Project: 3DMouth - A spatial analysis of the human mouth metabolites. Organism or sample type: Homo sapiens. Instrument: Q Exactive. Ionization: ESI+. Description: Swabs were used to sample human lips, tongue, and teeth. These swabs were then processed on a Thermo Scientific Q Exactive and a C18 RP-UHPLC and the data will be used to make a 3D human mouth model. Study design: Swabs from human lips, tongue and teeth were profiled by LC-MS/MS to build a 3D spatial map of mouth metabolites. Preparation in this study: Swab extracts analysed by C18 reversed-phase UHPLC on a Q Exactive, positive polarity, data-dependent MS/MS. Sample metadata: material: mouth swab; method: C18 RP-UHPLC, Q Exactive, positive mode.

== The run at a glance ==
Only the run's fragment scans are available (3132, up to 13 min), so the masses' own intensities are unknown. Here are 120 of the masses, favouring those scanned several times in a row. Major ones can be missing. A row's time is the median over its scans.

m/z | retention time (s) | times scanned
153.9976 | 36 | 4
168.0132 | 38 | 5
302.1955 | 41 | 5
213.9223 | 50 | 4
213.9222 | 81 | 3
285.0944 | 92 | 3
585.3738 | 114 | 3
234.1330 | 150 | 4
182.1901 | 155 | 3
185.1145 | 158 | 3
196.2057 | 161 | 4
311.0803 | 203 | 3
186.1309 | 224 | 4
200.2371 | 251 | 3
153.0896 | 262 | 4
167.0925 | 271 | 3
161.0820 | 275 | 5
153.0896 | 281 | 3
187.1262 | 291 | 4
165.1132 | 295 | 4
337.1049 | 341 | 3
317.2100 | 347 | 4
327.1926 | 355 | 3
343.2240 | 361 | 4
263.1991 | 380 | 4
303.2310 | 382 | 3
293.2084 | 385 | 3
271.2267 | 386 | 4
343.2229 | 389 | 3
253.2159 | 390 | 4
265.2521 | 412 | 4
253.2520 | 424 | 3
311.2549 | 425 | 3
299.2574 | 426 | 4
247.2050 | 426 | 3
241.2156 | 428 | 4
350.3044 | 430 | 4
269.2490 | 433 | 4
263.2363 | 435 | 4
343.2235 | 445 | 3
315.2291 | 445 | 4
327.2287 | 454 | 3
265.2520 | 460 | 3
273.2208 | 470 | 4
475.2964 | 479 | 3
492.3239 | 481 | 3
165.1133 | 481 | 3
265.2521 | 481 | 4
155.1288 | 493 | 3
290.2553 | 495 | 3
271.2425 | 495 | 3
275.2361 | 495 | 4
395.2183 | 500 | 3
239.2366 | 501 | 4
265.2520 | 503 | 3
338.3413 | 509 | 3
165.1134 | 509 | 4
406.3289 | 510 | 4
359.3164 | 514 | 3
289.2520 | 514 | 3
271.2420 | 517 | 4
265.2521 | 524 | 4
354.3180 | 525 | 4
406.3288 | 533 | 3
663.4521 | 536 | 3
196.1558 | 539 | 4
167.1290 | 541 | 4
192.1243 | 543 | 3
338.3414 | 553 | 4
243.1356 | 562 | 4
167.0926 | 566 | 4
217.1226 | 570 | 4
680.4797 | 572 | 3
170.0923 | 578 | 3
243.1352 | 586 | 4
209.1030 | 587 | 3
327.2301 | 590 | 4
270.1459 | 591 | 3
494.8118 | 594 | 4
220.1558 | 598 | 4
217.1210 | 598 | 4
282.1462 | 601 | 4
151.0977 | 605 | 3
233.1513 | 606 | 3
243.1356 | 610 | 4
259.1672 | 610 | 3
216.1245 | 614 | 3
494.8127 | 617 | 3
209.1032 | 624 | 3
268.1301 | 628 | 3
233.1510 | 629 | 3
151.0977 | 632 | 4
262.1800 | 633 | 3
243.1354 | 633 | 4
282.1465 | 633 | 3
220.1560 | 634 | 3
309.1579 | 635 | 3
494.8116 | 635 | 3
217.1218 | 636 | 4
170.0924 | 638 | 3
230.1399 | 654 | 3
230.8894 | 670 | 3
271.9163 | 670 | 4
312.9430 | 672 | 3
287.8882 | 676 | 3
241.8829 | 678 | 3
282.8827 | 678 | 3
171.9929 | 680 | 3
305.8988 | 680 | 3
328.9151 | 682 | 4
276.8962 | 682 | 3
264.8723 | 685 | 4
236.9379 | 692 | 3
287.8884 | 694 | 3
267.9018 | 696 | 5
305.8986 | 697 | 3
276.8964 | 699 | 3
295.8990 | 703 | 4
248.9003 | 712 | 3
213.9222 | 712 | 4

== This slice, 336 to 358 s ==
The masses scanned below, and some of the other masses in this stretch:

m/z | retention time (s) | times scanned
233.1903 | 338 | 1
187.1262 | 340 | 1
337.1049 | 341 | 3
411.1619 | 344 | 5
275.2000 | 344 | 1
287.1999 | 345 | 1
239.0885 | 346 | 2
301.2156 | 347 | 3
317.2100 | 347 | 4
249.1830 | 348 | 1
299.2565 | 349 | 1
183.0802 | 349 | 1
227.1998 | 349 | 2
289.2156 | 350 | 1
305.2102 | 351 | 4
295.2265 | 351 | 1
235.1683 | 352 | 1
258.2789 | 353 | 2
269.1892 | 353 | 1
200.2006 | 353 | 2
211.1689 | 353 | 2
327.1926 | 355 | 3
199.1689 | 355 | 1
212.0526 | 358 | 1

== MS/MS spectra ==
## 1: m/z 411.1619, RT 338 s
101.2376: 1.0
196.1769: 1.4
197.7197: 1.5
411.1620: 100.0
Best ion formula, uncertain: C18H28NaO9+. Another ion of the same compound would help confirm this.

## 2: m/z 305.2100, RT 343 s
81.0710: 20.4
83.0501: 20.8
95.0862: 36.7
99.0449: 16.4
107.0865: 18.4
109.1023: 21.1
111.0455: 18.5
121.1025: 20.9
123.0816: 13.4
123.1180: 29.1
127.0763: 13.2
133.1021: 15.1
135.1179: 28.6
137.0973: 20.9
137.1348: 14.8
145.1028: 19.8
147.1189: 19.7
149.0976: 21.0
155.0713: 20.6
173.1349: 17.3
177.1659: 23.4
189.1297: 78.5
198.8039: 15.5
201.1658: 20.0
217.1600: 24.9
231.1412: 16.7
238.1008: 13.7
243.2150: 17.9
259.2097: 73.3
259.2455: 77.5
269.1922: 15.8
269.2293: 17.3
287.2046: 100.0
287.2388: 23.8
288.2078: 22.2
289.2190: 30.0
Small ions: 155.0713 C8H11O3+, 137.0973 C9H13O+, 135.1179 C10H15+, 127.0763 C7H11O2+, 123.1180 C9H15+, 123.0816 C8H11O+, 121.1025 C9H13+, 109.1023 C8H13+, 107.0865 C8H11+, 99.0449 C5H7O2+, 95.0862 C7H11+, 83.0501 C5H7O+, 81.0710 C6H9+.

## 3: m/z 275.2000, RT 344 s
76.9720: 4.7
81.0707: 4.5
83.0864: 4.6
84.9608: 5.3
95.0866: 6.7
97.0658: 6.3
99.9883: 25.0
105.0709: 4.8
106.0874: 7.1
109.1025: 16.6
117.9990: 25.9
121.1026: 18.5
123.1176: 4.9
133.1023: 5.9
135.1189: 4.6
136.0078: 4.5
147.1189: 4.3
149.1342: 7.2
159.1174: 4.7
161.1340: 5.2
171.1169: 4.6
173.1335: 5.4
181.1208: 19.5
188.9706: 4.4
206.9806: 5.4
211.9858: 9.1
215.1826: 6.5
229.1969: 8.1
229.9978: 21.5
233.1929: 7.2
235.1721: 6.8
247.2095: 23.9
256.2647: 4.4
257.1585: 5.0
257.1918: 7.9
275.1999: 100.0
Precursor loses H2O to 257.1918, CH2O2 to 229.1969. Small ions: 173.1335 C13H17+, 171.1169 C13H15+, 159.1174 C12H15+, 133.1023 C10H13+, 123.1176 C9H15+, 121.1026 C9H13+, 105.0709 C8H9+, 97.0658 C6H9O+, 95.0866 C7H11+, 83.0864 C6H11+, 81.0707 C6H9+.

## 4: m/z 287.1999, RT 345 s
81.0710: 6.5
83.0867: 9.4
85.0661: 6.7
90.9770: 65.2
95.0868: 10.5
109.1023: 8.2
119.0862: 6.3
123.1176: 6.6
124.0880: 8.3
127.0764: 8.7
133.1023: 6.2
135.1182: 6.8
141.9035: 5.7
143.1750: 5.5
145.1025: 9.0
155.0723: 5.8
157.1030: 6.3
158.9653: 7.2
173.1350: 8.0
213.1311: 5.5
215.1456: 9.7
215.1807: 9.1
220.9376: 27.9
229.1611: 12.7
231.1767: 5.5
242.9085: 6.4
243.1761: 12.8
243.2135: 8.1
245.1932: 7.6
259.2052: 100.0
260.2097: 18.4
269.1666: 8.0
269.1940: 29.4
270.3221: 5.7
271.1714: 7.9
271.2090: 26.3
Small ions: 145.1025 C11H13+, 135.1182 C10H15+, 133.1023 C10H13+, 127.0764 C7H11O2+, 123.1176 C9H15+, 119.0862 C9H11+, 109.1023 C8H13+, 95.0868 C7H11+, 83.0867 C6H11+, 81.0710 C6H9+.

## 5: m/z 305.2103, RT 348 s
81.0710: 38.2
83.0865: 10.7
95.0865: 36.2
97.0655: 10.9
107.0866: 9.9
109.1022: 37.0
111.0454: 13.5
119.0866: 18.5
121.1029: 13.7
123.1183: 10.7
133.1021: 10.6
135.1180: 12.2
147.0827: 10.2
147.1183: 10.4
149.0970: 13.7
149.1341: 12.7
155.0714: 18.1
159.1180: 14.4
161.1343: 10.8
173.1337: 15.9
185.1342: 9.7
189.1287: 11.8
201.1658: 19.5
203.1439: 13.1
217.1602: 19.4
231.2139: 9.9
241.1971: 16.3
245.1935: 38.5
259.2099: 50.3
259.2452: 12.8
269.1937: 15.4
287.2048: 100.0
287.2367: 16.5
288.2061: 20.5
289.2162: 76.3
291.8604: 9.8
Small ions: 155.0714 C8H11O3+, 149.0970 C10H13O+, 135.1180 C10H15+, 133.1021 C10H13+, 119.0866 C9H11+, 111.0454 C6H7O2+, 109.1022 C8H13+, 107.0866 C8H11+, 97.0655 C6H9O+, 95.0865 C7H11+, 83.0865 C6H11+, 81.0710 C6H9+.

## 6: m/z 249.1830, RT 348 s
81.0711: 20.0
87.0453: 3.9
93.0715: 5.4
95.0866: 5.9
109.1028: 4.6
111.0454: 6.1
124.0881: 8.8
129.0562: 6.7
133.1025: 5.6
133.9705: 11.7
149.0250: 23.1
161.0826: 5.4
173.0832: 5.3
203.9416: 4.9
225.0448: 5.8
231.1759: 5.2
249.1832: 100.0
The ion is C14H26NaO2+. Another ion of the same compound would help confirm this.

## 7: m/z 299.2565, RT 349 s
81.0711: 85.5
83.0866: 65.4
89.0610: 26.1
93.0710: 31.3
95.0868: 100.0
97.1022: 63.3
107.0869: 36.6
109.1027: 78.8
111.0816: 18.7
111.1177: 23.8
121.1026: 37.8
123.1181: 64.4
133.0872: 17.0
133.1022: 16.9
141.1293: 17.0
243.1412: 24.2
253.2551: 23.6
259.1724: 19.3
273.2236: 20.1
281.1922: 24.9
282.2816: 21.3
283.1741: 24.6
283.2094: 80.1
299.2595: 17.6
The ion is C18H35O3+. A better scan would help confirm this. (p = 0.91).
Peaks: 81.0711 C6H9+; 83.0866 C6H11+; 93.0710 C7H9+; 95.0868 C7H11+; 97.1022 C7H13+; 107.0869 C8H11+; 111.0816 C7H11O+; 111.1177 C8H15+; 121.1026 C9H13+; 123.1181 C9H15+; 133.1022 C10H13+; 253.2551 C17H33O+ (loss of CH2O2); 299.2595 C18H35O3+ precursor

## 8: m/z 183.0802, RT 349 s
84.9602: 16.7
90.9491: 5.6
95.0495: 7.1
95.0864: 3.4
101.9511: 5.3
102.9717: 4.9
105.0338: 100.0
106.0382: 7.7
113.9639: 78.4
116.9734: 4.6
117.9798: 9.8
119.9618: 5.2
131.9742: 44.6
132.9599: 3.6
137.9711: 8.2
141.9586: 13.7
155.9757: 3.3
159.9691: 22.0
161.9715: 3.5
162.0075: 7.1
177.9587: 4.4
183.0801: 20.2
C13H10O, seen as [M+H]+; assigned to Benzophenone, O=C(c1ccccc1)c1ccccc1. Some main peaks are unassigned, so the spectrum may be mixed.

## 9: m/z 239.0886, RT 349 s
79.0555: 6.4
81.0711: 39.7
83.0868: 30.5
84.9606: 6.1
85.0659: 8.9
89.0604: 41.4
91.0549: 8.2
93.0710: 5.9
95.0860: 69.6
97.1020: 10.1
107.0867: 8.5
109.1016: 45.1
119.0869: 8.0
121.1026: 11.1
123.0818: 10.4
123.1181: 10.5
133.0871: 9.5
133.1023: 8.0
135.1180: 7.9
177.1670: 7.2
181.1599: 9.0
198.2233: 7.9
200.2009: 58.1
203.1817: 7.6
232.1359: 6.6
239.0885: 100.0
Small ions: 133.0871 C6H13O3+, 123.0818 C8H11O+, 109.1016 C8H13+, 107.0867 C8H11+, 97.1020 C7H13+, 95.0860 C7H11+, 93.0710 C7H9+, 89.0604 C4H9O2+, 85.0659 C5H9O+. Commonly read as 89.0604 (polyethylene glycol unit), though other structures fit.

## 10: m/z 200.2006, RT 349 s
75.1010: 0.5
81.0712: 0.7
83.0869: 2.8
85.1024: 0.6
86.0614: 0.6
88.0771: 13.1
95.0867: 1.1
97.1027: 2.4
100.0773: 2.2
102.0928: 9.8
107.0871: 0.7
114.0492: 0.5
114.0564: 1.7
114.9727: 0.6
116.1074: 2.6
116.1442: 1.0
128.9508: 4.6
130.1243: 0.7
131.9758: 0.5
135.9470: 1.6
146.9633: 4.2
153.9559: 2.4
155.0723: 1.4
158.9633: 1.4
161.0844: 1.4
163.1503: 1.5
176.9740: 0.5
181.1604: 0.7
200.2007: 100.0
The ion is C12H26NO+. A better scan would help confirm this.

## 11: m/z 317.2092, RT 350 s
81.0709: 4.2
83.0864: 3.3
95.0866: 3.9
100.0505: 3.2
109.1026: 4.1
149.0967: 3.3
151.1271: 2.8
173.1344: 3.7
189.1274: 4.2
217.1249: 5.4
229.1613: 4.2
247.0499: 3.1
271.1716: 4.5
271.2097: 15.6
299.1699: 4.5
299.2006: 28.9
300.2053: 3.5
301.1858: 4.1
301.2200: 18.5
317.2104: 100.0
Precursor loses H2O to 299.2006. Small ions: 149.0967 C10H13O+, 100.0505 C3H6N3O+, 95.0866 C7H11+, 83.0864 C6H11+, 81.0709 C6H9+.

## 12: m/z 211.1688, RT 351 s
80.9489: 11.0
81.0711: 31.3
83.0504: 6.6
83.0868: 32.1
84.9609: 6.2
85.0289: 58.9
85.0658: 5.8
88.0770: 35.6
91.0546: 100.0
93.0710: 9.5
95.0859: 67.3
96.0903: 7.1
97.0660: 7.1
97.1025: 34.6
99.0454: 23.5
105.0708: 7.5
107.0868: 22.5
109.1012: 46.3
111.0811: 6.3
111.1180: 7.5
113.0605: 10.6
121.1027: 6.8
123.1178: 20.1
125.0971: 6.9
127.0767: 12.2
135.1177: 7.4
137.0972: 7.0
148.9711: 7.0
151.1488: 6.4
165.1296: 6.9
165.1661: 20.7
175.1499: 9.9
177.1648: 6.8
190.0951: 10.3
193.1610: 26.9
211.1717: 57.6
Likely formula C13H22O2 ([M+H]+, ion C13H23O2+). (p = 0.78).
Peaks: 81.0711 C6H9+; 83.0504 C5H7O+; 83.0868 C6H11+; 85.0289 C4H5O2+; 85.0658 C5H9O+; 91.0546 C7H7+; 93.0710 C7H9+; 95.0859 C7H11+; 97.0660 C6H9O+; 97.1025 C7H13+; 99.0454 C5H7O2+; 105.0708 C8H9+; 107.0868 C8H11+; 109.1012 C8H13+; 111.0811 C7H11O+; 111.1180 C8H15+; 113.0605 C6H9O2+ (loss of C7H14); 121.1027 C9H13+ (loss of C4H10O2); 123.1178 C9H15+ (loss of C4H8O2); 125.0971 C8H13O+ (loss of C5H10O); 127.0767 C7H11O2+ (loss of C6H12); 135.1177 C10H15+ (loss of C3H8O2); 137.0972 C9H13O+ (loss of C4H10O); 151.1488 C11H19+ (loss of C2H4O2); 175.1499 C13H19+ (loss of 2 H2O); 211.1717 C13H23O2+ precursor

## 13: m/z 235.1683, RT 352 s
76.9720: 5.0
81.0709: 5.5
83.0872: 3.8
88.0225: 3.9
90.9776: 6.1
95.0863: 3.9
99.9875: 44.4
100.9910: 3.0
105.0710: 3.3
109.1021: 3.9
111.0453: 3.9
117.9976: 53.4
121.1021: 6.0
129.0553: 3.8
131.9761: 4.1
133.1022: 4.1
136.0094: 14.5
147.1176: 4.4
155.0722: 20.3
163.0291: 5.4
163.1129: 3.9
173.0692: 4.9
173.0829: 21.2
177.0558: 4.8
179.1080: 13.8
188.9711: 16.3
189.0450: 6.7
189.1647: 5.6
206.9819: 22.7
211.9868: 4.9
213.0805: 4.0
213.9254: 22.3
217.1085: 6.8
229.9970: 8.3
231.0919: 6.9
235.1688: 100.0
Precursor loses CH2O2 to 189.1647, C4H8 to 179.1080. Small ions: 163.1129 C11H15O+, 147.1176 C11H15+, 121.1021 C9H13+, 109.1021 C8H13+, 95.0863 C7H11+, 81.0709 C6H9+.

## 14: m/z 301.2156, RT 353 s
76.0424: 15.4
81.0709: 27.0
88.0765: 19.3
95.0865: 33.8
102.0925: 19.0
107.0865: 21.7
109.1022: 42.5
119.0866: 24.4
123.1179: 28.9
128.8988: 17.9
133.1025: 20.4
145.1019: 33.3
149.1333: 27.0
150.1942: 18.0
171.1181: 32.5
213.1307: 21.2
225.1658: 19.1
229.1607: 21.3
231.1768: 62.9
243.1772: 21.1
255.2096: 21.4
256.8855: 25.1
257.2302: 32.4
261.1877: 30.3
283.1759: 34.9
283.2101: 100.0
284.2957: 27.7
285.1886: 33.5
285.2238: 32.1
Small ions: 171.1181 C13H15+, 149.1333 C11H17+, 145.1019 C11H13+, 133.1025 C10H13+, 123.1179 C9H15+, 119.0866 C9H11+, 109.1022 C8H13+, 107.0865 C8H11+, 95.0865 C7H11+, 88.0765 C4H10NO+, 81.0709 C6H9+.

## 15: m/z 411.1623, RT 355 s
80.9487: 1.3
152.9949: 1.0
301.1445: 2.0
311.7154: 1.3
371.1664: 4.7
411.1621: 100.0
Best ion formula, uncertain: C18H28NaO9+. Another ion of the same compound would help confirm this.

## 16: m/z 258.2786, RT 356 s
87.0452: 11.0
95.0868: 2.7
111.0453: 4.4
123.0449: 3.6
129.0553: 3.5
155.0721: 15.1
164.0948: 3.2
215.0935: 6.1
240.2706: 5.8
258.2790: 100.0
Precursor loses H2O to 240.2706.

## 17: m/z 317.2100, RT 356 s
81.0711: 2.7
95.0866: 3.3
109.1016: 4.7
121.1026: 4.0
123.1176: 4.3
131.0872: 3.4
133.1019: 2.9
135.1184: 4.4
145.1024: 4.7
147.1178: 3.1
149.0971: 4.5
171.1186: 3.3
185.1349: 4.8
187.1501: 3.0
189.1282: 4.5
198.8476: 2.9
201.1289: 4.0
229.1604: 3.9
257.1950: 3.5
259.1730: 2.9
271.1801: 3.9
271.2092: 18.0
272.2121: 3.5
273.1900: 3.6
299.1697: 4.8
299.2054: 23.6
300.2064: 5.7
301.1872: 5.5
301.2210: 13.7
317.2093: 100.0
Small ions: 149.0971 C10H13O+, 147.1178 C11H15+, 133.1019 C10H13+, 123.1176 C9H15+, 109.1016 C8H13+, 95.0866 C7H11+, 81.0711 C6H9+.

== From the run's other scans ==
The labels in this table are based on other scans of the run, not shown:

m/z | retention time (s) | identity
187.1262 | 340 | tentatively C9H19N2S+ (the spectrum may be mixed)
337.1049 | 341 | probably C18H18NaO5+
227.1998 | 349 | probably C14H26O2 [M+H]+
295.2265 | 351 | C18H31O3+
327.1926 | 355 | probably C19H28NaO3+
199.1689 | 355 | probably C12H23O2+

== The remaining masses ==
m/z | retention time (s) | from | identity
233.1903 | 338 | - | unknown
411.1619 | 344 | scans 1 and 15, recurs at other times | tentatively C18H28NaO9+ (perhaps background, or a peak's tail)
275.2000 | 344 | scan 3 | unknown
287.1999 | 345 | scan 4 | unknown
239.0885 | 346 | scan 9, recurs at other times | unknown (perhaps background, or a peak's tail)
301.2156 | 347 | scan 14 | unknown
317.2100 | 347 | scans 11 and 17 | unknown
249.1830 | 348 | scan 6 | probably C14H26NaO2+
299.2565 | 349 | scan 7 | probably C18H35O3+
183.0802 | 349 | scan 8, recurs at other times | likely Benzophenone, C13H10O [M+H]+ (the spectrum may be mixed), usually a lab contaminant (perhaps background, or a peak's tail)
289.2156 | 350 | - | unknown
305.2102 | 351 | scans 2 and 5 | unknown
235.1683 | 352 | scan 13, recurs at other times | unknown (perhaps background, or a peak's tail)
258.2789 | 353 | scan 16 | unknown
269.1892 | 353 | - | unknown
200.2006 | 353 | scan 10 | probably C12H26NO+
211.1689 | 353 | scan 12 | probably C13H22O2 [M+H]+
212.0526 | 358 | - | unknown